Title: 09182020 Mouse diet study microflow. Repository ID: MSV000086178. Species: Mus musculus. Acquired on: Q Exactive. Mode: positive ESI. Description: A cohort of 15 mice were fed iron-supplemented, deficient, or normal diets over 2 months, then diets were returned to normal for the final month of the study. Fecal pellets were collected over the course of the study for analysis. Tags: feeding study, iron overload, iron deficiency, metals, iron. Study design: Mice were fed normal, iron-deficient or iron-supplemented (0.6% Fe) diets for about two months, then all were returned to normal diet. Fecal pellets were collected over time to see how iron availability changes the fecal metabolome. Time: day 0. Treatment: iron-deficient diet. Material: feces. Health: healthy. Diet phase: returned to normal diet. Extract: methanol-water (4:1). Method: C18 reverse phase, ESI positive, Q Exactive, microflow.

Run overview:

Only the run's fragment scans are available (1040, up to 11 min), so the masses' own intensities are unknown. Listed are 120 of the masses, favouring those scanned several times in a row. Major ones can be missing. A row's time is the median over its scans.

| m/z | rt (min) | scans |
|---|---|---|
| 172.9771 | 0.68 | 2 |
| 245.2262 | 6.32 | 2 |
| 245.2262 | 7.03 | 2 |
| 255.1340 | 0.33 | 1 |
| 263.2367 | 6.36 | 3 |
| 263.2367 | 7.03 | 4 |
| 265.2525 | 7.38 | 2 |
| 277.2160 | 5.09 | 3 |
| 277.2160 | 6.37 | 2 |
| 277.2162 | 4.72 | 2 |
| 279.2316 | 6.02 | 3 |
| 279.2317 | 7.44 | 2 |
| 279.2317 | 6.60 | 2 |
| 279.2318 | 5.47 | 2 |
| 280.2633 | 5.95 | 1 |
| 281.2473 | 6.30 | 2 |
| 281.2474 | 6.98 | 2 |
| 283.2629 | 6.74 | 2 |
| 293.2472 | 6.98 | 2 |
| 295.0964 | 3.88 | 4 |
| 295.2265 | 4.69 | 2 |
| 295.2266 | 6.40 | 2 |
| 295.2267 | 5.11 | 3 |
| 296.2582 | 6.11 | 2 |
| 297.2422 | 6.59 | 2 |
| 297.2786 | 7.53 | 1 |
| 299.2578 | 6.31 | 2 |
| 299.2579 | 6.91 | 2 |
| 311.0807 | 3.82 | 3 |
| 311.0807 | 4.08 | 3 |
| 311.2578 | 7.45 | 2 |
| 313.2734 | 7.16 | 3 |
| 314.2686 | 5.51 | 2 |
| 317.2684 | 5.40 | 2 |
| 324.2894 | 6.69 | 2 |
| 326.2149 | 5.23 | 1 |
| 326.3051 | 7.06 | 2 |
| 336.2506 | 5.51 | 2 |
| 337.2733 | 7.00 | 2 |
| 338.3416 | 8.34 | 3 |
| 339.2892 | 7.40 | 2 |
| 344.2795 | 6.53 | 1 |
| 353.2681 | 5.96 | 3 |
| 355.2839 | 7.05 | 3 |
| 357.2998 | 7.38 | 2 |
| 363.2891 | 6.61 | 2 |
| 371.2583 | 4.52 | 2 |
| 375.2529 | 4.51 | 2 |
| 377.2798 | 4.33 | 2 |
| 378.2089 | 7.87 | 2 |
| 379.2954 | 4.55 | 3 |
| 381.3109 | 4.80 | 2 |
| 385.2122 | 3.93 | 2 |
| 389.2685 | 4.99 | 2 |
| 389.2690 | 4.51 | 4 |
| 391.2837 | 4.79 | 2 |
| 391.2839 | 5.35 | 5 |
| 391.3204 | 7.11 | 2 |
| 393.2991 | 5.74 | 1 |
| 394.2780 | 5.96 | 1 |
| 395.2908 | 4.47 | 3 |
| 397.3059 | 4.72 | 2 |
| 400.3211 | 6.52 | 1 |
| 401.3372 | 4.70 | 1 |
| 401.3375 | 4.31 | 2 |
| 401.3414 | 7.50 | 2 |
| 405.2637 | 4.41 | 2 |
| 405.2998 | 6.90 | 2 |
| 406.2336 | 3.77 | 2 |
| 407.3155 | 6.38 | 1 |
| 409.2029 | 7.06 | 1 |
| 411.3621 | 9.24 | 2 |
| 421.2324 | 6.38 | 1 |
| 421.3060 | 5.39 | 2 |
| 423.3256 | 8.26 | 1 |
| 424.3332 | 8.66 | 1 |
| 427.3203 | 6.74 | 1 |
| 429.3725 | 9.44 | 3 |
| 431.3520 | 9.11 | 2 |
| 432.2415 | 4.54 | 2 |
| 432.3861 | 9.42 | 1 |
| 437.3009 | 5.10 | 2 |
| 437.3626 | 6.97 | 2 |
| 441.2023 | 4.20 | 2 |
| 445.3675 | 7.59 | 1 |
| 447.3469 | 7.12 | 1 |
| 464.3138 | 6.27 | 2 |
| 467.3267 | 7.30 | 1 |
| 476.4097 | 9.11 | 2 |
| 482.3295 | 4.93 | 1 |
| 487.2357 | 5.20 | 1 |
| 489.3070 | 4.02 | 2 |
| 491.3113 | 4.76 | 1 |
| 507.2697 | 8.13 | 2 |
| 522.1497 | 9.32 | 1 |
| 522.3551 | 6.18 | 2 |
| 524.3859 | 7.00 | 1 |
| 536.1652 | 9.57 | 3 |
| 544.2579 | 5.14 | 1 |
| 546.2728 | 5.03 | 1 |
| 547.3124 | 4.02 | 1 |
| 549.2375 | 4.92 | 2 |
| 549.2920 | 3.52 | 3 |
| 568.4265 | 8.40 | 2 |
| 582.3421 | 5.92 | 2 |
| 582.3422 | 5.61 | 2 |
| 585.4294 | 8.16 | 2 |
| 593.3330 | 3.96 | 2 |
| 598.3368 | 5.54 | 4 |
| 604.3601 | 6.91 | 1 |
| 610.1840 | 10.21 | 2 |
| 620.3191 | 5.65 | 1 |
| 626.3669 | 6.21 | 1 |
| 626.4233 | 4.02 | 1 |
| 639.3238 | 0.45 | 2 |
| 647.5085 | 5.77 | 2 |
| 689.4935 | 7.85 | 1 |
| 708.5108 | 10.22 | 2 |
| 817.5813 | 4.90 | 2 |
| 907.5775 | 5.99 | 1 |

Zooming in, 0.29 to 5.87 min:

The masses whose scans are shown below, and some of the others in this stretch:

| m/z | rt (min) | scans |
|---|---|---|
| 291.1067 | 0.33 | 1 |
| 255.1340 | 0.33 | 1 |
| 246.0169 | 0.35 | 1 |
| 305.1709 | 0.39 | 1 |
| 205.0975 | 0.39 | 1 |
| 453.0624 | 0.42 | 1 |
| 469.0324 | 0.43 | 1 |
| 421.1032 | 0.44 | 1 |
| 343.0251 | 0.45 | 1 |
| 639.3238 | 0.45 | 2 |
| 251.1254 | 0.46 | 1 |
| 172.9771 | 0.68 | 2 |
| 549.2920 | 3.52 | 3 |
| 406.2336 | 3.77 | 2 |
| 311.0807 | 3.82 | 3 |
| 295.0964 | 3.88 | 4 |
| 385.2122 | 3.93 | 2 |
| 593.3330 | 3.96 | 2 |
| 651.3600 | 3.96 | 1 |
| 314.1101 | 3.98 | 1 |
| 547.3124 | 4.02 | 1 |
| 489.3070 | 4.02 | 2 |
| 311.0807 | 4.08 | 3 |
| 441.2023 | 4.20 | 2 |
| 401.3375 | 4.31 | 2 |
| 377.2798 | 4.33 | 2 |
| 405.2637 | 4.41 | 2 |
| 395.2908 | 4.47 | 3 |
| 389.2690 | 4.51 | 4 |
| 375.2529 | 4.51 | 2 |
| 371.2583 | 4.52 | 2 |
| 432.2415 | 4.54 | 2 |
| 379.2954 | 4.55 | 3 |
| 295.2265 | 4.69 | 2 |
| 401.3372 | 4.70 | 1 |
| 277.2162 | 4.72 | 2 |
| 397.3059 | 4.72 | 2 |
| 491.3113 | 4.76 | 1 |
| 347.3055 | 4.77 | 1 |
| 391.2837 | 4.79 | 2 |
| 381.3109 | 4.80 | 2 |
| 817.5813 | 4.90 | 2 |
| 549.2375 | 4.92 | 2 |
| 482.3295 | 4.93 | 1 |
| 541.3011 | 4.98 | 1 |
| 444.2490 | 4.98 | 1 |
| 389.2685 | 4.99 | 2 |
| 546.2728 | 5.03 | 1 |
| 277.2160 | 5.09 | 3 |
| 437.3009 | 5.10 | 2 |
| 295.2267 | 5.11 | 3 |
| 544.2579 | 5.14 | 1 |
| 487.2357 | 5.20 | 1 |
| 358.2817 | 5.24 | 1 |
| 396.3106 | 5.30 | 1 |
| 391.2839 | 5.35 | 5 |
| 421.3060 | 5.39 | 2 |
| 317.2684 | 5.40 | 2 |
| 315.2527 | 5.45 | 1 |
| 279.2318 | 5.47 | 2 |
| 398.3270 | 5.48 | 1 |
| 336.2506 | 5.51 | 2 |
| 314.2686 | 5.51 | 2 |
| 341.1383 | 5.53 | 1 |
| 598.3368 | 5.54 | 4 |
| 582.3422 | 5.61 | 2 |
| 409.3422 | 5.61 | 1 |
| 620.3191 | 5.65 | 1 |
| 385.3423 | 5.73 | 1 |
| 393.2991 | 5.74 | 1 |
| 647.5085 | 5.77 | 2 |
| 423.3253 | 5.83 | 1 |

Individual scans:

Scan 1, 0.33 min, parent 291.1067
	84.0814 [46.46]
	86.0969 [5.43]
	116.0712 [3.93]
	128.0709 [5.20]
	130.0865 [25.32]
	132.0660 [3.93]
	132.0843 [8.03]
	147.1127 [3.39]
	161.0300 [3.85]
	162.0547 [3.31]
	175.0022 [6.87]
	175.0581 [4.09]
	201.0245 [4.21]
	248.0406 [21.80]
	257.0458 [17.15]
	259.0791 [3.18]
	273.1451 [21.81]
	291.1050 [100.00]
Fragments with one fitting formula: 132.0660 C5H10NO3+, 130.0865 C6H12NO2+, 128.0709 C6H10NO2+, 116.0712 C5H10NO2+, 86.0969 C5H12N+, 84.0814 C5H10N+. Possible markers: 84.0814 (lysine or pipecolate immonium).

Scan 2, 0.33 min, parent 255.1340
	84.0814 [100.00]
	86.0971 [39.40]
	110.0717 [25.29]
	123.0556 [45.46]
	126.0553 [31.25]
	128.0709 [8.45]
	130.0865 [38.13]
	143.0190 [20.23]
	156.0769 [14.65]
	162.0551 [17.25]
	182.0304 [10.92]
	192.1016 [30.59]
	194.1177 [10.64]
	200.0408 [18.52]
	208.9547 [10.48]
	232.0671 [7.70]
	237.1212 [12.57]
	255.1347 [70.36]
Likely formula C12H18N2O4 ([M+H]+, ion C12H19N2O4+). (p = 0.77). Class: Carboxylic acids and derivatives.
Fragment ions: 84.0814 = C5H10N+; 86.0971 = C5H12N+; 123.0556 = C6H7N2O+; 126.0553 = C6H8NO2+; 128.0709 = C6H10NO2+; 130.0865 = C6H12NO2+; 162.0551 = C9H8NO2+; 192.1016 = C11H14NO2+ (loss of CH5NO2); 194.1177 = C11H16NO2+ (loss of CH3NO2); 255.1347 = C12H19N2O4+ precursor

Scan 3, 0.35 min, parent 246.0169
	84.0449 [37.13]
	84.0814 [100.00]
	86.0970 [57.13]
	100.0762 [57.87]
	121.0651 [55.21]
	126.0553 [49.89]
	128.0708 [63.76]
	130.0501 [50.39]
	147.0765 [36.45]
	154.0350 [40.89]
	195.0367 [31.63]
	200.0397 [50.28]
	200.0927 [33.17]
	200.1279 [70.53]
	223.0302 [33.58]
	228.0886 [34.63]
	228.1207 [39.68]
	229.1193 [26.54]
Fragments with one fitting formula: 130.0501 C5H8NO3+, 126.0553 C6H8NO2+, 84.0449 C4H6NO+. Possible markers: 84.0449 (glutamate or glutamine fragment).

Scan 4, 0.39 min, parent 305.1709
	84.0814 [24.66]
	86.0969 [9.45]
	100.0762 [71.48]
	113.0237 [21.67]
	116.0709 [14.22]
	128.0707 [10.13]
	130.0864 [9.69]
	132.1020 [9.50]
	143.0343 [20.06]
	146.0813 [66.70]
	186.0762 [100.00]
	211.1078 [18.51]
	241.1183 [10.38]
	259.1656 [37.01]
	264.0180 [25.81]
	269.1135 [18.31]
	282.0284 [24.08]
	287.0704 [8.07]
Best ion formula, uncertain: C13H25N2O6+. The call may need more than this one scan. (p = 0.63).
Fragment ions: 84.0814 = C5H10N+; 86.0969 = C5H12N+; 100.0762 = C5H10NO+; 113.0237 = C5H5O3+; 116.0709 = C5H10NO2+; 128.0707 = C6H10NO2+; 130.0864 = C6H12NO2+; 132.1020 = C6H14NO2+; 143.0343 = C6H7O4+; 146.0813 = C6H12NO3+; 186.0762 = C8H12NO4+; 211.1078 = C10H15N2O3+; 241.1183 = C11H17N2O4+; 259.1656 = C12H23N2O4+ (loss of CH2O2)

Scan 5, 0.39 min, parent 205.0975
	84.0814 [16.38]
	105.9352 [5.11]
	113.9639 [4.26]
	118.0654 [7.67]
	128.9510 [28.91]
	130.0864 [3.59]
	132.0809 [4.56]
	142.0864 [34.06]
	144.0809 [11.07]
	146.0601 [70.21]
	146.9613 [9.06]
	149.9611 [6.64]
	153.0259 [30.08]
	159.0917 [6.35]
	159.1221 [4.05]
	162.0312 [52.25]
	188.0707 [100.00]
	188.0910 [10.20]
Likely formula C11H12N2O2 ([M+H]+, ion C11H13N2O2+). (p = 0.84).
Fragment ions: 84.0814 = C5H10N+; 118.0654 = C8H8N+ (loss of C3H5NO2); 132.0809 = C9H10N+ (loss of C2H3NO2); 144.0809 = C10H10N+ (loss of CH3NO2); 146.0601 = C9H8NO+ (loss of C2H5NO); 159.0917 = C10H11N2+ (loss of CH2O2); 188.0707 = C11H10NO2+ (loss of NH3)
Ranked candidates for C11H12N2O2 [M+H]+: Tryptophan, NC(Cc1c[nH]c2ccccc12)C(=O)O, p=29%; 2-(1H-indol-3-ylmethylamino)acetic acid, O=C(O)CNCc1c[nH]c2ccccc12, p=15%; not listed, p=56%

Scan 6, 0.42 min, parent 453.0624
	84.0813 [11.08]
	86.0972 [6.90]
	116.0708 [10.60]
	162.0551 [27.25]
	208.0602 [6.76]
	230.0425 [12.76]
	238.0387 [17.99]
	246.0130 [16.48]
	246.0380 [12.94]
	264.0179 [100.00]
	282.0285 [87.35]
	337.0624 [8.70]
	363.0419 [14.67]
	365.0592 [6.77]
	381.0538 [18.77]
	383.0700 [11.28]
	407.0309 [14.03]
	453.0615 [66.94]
Fragments with one fitting formula: 116.0708 C5H10NO2+, 84.0813 C5H10N+.

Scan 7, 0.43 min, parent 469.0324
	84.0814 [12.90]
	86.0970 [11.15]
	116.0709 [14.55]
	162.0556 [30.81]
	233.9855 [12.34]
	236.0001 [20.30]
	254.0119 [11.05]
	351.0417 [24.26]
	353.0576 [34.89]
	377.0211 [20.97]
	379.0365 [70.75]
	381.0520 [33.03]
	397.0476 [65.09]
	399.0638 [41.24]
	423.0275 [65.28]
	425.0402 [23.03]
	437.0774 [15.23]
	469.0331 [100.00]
Neutral losses: CH2O2 to 423.0275. Fragments with one fitting formula: 116.0709 C5H10NO2+, 86.0970 C5H12N+, 84.0814 C5H10N+. Possible markers: 86.0970 (leucine or isoleucine immonium), 84.0814 (lysine or pipecolate immonium).

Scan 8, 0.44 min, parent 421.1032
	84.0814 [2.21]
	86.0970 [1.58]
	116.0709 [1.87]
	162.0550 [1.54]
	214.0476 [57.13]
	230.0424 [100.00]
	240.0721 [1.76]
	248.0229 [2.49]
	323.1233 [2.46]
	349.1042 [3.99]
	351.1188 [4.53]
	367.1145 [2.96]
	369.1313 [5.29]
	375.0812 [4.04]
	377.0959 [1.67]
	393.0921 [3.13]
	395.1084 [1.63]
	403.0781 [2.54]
Formula candidates: C17H22N2NaO7S+ 0.10.

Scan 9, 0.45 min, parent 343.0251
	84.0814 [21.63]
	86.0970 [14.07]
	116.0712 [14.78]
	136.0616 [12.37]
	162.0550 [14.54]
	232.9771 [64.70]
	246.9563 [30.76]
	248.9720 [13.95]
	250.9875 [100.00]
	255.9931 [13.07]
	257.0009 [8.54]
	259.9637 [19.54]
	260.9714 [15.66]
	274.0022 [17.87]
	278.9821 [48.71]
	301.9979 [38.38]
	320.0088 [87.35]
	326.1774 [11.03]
Fragments with one fitting formula: 136.0616 C5H6N5+, 116.0712 C5H10NO2+, 86.0970 C5H12N+, 84.0814 C5H10N+. Possible markers: 84.0814 (lysine or pipecolate immonium).

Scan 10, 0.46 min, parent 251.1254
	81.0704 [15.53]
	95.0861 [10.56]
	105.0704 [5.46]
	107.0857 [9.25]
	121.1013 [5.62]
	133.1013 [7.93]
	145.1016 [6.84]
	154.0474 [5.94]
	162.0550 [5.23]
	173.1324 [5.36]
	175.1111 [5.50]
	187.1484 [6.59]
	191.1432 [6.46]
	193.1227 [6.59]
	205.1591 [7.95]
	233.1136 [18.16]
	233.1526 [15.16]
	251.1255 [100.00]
Fragments with one fitting formula: 107.0857 C8H11+, 95.0861 C7H11+, 81.0704 C6H9+.

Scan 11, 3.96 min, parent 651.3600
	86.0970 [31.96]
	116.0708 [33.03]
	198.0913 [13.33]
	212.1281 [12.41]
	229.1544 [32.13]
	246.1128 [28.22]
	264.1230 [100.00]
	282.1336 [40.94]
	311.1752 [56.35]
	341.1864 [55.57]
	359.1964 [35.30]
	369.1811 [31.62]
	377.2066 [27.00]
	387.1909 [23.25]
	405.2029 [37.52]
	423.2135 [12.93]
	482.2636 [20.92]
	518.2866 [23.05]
Likely formula C32H50N4O10 ([M+H]+, ion C32H51N4O10+). (p = 0.88). Class: Carboxylic acids and derivatives.
Fragment ions: 86.0970 = C5H12N+; 116.0708 = C5H10NO2+; 198.0913 = C13H12NO+; 212.1281 = C11H18NO3+; 229.1544 = C11H21N2O3+; 246.1128 = C14H16NO3+; 264.1230 = C14H18NO4+; 282.1336 = C14H20NO5+; 311.1752 = C19H23N2O2+; 341.1864 = C20H25N2O3+; 359.1964 = C20H27N2O4+; 369.1811 = C21H25N2O4+; 387.1909 = C18H29NO8+•; 405.2029 = C21H29N2O6+; 423.2135 = C21H31N2O7+; 482.2636 = C24H38N2O8+•; 518.2866 = C27H40N3O7+

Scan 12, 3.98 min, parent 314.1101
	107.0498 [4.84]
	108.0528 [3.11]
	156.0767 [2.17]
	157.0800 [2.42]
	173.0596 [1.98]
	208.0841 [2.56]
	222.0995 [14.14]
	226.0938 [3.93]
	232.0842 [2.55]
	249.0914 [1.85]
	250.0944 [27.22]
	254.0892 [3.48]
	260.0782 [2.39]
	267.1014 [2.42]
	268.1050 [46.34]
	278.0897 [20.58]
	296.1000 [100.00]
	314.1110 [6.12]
Best ion formula, uncertain: C18H17O5+. What was isolated is the M+1 isotope of that ion.

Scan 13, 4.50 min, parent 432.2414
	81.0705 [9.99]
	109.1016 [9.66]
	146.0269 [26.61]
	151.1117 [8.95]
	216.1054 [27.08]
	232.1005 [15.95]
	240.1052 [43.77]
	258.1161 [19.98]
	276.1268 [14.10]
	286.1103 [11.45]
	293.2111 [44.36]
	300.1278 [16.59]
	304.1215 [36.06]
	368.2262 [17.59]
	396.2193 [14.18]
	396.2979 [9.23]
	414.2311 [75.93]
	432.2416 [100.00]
Likely formula C21H37NO6S ([M+H]+, ion C21H38NO6S+). (p = 0.83).
Fragment ions: 81.0705 = C6H9+; 109.1016 = C8H13+; 146.0269 = C5H8NO2S+; 151.1117 = C10H15O+; 216.1054 = C10H18NO2S+; 232.1005 = C10H18NO3S+; 240.1052 = C12H18NO2S+; 258.1161 = C12H20NO3S+; 276.1268 = C12H22NO4S+; 293.2111 = C18H29O3+; 300.1278 = C14H22NO4S+; 304.1215 = C13H22NO5S+; 368.2262 = C20H34NO3S+ (loss of CH2O2 + H2O); 414.2311 = C21H36NO5S+ (loss of H2O); 432.2416 = C21H38NO6S+ precursor

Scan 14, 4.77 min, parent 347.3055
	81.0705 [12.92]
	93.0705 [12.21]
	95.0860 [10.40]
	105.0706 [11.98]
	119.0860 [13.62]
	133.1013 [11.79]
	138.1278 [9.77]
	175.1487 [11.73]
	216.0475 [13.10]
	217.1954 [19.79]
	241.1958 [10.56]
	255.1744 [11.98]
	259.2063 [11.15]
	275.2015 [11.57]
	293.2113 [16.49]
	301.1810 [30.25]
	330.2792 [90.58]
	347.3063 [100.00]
A weak lead: FA 18:4 amide of putrescine, C22H38N2O, [M+H]+. (p = 0.65).
Fragment ions: 81.0705 = C6H9+; 93.0705 = C7H9+; 95.0860 = C7H11+; 105.0706 = C8H9+; 119.0860 = C9H11+; 133.1013 = C10H13+; 138.1278 = C9H16N+; 175.1487 = C13H19+; 217.1954 = C16H25+; 259.2063 = C18H27O+ (loss of C4H12N2); 330.2792 = C22H36NO+ (loss of NH3); 347.3063 = C22H39N2O+ precursor

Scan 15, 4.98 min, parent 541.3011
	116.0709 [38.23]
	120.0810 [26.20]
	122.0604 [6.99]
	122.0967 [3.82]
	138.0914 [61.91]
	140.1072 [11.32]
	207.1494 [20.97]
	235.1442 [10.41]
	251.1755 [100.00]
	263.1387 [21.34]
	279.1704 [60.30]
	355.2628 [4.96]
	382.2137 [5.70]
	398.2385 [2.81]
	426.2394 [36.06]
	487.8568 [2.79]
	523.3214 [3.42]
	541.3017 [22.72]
Likely formula C29H40N4O6 ([M+H]+, ion C29H41N4O6+). (p = 0.73).
Fragment ions: 116.0709 = C5H10NO2+; 120.0810 = C8H10N+; 122.0604 = C7H8NO+; 138.0914 = C8H12NO+; 140.1072 = C8H14NO+; 207.1494 = C12H19N2O+; 235.1442 = C13H19N2O2+; 251.1755 = C14H23N2O2+; 263.1387 = C14H19N2O3+; 279.1704 = C15H23N2O3+; 382.2137 = C22H28N3O3+; 426.2394 = C24H32N3O4+; 541.3017 = C29H41N4O6+ precursor

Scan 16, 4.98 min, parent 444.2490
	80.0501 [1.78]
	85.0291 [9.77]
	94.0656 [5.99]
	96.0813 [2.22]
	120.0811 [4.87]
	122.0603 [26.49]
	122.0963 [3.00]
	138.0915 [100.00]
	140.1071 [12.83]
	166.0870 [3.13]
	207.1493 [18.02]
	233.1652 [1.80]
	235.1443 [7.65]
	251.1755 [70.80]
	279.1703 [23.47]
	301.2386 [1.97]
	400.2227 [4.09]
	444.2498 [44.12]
Formula candidates: C24H34N3O5+ 0.79. Top candidate: [M+H]+ of C24H33N3O5. If C24H34N3O5+: fragment formulas: 400.2227 C22H30N3O4+, 279.1703 C15H23N2O3+, 251.1755 C14H23N2O2+, 235.1443 C13H19N2O2+, 207.1493 C12H19N2O+, 140.1071 C8H14NO+, 138.0915 C8H12NO+, 122.0603 C7H8NO+, 120.0811 C8H10N+, 94.0656 C6H8N+, 85.0291 C4H5O2+.

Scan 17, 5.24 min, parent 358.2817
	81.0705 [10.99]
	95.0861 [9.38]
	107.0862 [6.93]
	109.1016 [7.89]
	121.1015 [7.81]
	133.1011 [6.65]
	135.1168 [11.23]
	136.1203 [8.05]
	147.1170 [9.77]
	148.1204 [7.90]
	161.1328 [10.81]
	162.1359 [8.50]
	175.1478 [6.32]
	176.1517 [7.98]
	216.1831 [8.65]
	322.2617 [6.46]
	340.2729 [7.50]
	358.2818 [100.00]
Neutral losses: H2O to 340.2729, 2 H2O to 322.2617. Fragments with one fitting formula: 161.1328 C12H17+, 147.1170 C11H15+, 135.1168 C10H15+, 133.1011 C10H13+, 109.1016 C8H13+, 107.0862 C8H11+, 95.0861 C7H11+, 81.0705 C6H9+.

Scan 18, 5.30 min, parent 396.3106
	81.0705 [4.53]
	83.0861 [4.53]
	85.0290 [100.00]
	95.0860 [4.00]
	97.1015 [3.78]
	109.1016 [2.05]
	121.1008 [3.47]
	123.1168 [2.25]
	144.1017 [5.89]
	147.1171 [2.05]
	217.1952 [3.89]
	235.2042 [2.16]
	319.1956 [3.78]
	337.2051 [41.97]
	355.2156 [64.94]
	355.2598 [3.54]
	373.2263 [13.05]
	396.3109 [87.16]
Composition C23H42NO4+; not identified further.

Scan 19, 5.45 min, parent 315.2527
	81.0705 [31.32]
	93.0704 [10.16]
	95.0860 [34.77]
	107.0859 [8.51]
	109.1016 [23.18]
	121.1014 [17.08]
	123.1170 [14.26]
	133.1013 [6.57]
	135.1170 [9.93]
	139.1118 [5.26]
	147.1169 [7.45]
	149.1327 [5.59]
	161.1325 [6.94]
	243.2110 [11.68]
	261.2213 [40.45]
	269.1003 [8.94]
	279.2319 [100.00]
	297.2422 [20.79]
Likely formula C18H34O4 ([M+H]+, ion C18H35O4+). (p = 0.82).
Fragment ions: 81.0705 = C6H9+; 93.0704 = C7H9+; 95.0860 = C7H11+; 107.0859 = C8H11+; 109.1016 = C8H13+; 123.1170 = C9H15+; 133.1013 = C10H13+; 135.1170 = C10H15+; 139.1118 = C9H15O+; 147.1169 = C11H15+; 149.1327 = C11H17+; 161.1325 = C12H17+; 243.2110 = C18H27+; 261.2213 = C18H29O+ (loss of 3 H2O); 279.2319 = C18H31O2+ (loss of 2 H2O); 297.2422 = C18H33O3+ (loss of H2O)
Ranked candidates for C18H34O4 [M+H]+: 18-hydroxy-(9,10)-epoxy-octadecanoate, O=C(O)CCCCCCCC1OC1CCCCCCCCO, p=10%; not listed, p=90%

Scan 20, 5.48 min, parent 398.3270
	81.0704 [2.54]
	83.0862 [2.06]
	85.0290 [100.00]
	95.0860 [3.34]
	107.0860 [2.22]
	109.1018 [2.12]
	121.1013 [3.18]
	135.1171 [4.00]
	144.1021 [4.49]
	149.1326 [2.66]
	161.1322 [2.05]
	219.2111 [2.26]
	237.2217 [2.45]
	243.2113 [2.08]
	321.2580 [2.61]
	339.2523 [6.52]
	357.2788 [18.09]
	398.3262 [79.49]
Level 3: CAR 16:1 | C23H43NO4 | [M+H]+. Double-bond position and branching are not determined.
Fragment ions: 85.0290 = C4H5O2+; 135.1171 = C10H15+; 144.1021 = C7H14NO2+; 398.3262 = C23H44NO4+ precursor

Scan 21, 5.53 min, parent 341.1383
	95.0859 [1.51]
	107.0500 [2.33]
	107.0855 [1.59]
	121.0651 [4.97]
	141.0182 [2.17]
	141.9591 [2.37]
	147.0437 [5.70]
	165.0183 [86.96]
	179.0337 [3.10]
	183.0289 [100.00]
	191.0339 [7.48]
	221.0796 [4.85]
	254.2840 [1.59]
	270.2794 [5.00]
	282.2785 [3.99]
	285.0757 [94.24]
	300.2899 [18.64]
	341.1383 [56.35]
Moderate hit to 8-Prenylnaringenin, CC(C)=CCc1c(O)cc(O)c2c1OC(c1ccc(O)cc1)CC2=O; C20H20O5 as [M+H]+. The formula is firmer than the structure. Belongs to Flavonoids.
Fragment ions: 107.0500 = C7H7O+; 121.0651 = C8H9O+; 147.0437 = C9H7O2+; 165.0183 = C8H5O4+; 179.0337 = C9H7O4+; 183.0289 = C8H7O5+; 191.0339 = C10H7O4+; 285.0757 = C16H13O5+ (loss of C4H8); 341.1383 = C20H21O5+ precursor

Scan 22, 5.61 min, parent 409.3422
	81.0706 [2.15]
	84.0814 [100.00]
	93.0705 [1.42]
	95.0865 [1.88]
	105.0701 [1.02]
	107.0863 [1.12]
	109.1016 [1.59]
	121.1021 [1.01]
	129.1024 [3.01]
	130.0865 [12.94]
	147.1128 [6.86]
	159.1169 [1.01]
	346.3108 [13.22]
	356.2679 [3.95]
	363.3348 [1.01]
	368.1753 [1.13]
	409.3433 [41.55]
Likely formula C24H44N2O3 ([M+H]+, ion C24H45N2O3+). (p = 0.99). Class: Carboxylic acids and derivatives.
Fragment ions: 84.0814 = C5H10N+; 130.0865 = C6H12NO2+; 147.1128 = C6H15N2O2+; 346.3108 = C23H40NO+ (loss of CH5NO2); 409.3433 = C24H45N2O3+ precursor

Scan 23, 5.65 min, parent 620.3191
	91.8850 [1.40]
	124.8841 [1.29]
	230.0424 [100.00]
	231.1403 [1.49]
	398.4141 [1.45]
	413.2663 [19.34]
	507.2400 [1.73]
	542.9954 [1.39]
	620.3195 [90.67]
Formula candidates: C29H51NO11P+ 0.52; C34H47NNaO8+ 0.11. Top candidate: [M+H]+ of C29H50NO11P. If C29H51NO11P+: assigned ions: 413.2663 C19H42O7P+, 230.0424 C5H13NO7P+.

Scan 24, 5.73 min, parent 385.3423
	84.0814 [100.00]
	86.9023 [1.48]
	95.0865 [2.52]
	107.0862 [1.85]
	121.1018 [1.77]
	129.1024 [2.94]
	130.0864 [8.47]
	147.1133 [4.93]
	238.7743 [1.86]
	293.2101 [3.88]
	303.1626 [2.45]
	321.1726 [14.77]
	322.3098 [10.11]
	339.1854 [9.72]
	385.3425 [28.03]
Likely formula C22H44N2O3 ([M+H]+, ion C22H45N2O3+). (p = 0.96). Class: Carboxylic acids and derivatives.
Fragment ions: 84.0814 = C5H10N+; 130.0864 = C6H12NO2+; 147.1133 = C6H15N2O2+; 385.3425 = C22H45N2O3+ precursor
Ranked candidates for C22H44N2O3 [M+H]+: 2-amino-6-(hexadecanoylamino)hexanoic acid, CCCCCCCCCCCCCCCC(=O)NCCCCC(N)C(=O)O, p=18%; Lys-C16:0, CCCCCCCCCCCCCCCC(=O)NC(CCCCN)C(=O)O, p=12%; not listed, p=70%

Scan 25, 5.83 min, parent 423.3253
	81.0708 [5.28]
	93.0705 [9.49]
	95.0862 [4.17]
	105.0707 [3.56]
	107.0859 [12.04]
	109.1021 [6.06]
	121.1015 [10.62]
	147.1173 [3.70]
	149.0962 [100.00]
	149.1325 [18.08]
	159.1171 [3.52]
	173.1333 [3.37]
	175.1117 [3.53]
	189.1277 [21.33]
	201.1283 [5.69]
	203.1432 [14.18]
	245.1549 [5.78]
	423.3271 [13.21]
Formula candidates: C29H43O2+ 0.89. If C29H43O2+: fragment formulas: 245.1549 C16H21O2+, 203.1432 C14H19O+, 201.1283 C14H17O+, 189.1277 C13H17O+, 149.1325 C11H17+, 149.0962 C10H13O+, 109.1021 C8H13+, 107.0859 C8H11+, 95.0862 C7H11+, 93.0705 C7H9+, 81.0708 C6H9+.

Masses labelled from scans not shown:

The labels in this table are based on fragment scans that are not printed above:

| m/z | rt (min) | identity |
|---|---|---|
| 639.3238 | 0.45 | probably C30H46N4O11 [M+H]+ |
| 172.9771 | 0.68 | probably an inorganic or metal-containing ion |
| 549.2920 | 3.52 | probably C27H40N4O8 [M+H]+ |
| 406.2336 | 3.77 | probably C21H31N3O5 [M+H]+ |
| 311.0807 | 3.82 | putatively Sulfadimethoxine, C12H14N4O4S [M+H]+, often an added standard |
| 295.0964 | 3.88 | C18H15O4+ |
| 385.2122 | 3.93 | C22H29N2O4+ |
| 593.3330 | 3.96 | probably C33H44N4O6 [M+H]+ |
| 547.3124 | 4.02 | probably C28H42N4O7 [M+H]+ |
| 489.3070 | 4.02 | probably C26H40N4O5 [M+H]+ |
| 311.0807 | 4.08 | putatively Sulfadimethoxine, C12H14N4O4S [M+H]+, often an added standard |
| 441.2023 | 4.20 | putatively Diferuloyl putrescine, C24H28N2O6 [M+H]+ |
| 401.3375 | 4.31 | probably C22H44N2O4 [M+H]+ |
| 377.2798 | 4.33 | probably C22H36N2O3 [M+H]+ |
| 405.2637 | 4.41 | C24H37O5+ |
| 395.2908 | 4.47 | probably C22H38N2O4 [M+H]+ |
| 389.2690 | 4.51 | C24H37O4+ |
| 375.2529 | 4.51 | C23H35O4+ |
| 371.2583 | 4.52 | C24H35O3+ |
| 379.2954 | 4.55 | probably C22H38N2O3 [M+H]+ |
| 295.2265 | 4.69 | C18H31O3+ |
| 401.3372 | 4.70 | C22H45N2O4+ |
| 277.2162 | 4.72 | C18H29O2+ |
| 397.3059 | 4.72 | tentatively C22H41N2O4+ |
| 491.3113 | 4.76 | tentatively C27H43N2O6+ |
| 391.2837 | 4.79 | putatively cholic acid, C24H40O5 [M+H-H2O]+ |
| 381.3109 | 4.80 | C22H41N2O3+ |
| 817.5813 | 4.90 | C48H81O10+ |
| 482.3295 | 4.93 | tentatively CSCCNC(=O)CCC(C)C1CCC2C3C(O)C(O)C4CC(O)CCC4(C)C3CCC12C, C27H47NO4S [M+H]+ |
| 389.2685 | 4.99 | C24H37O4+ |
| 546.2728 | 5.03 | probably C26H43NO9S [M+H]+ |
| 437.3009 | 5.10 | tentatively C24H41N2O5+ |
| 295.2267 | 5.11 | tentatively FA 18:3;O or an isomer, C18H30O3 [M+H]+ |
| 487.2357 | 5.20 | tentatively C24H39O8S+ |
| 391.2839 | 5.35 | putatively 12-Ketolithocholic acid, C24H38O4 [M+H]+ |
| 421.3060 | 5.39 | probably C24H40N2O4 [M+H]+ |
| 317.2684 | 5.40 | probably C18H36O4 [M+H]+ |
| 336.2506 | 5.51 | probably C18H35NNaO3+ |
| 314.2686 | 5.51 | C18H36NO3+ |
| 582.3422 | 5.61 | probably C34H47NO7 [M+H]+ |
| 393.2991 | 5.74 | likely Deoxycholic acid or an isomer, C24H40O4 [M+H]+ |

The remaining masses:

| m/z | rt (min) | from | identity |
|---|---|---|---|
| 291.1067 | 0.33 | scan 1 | unknown |
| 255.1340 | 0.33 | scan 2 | probably C12H18N2O4 [M+H]+ |
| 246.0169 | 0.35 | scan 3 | unknown |
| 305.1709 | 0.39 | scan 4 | tentatively C13H25N2O6+ |
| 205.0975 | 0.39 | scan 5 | probably C11H12N2O2 [M+H]+ |
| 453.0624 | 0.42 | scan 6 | unknown |
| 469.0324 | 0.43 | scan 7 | unknown |
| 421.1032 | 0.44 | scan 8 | unknown |
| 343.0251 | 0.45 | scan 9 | unknown |
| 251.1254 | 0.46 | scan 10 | unknown |
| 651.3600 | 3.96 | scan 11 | probably C32H50N4O10 [M+H]+ |
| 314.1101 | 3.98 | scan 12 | perhaps an isotope peak of C18H17O5+ |
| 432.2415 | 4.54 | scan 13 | probably C21H37NO6S [M+H]+ |
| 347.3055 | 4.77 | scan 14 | tentatively FA 18:4 amide of putrescine, C22H38N2O [M+H]+ |
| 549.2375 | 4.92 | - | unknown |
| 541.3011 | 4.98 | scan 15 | probably C29H40N4O6 [M+H]+ |
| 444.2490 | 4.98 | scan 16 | unknown |
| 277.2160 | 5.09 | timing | probably [M+H-H2O]+ of the molecule that gives 295.2267 (tentatively FA 18:3;O or an isomer) |
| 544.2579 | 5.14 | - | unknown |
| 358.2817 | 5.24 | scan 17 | unknown |
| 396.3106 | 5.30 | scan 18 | probably C23H42NO4+ |
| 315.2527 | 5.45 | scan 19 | probably C18H34O4 [M+H]+ |
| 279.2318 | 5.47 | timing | probably [M+H-2H2O]+ of the molecule that gives 315.2527 (C18H34O4) |
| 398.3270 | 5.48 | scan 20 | CAR 16:1, C23H43NO4 [M+H]+ |
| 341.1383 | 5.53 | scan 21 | tentatively 8-Prenylnaringenin or an isomer, C20H20O5 [M+H]+ |
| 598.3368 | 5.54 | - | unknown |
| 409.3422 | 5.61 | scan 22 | probably C24H44N2O3 [M+H]+ |
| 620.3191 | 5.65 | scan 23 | unknown |
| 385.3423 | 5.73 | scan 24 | probably C22H44N2O3 [M+H]+ |
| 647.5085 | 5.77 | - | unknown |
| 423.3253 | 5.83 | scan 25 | unknown |

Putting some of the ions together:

- At 5.11 min, 2 masses probably come from one molecule, tentatively FA 18:3;O or an isomer (C18H30O3): 295.2267 [M+H]+ and 277.2160 [M+H-H2O]+.
- At 5.45 min, 2 masses probably come from one molecule, C18H34O4: 315.2527 [M+H]+ and 279.2318 [M+H-2H2O]+.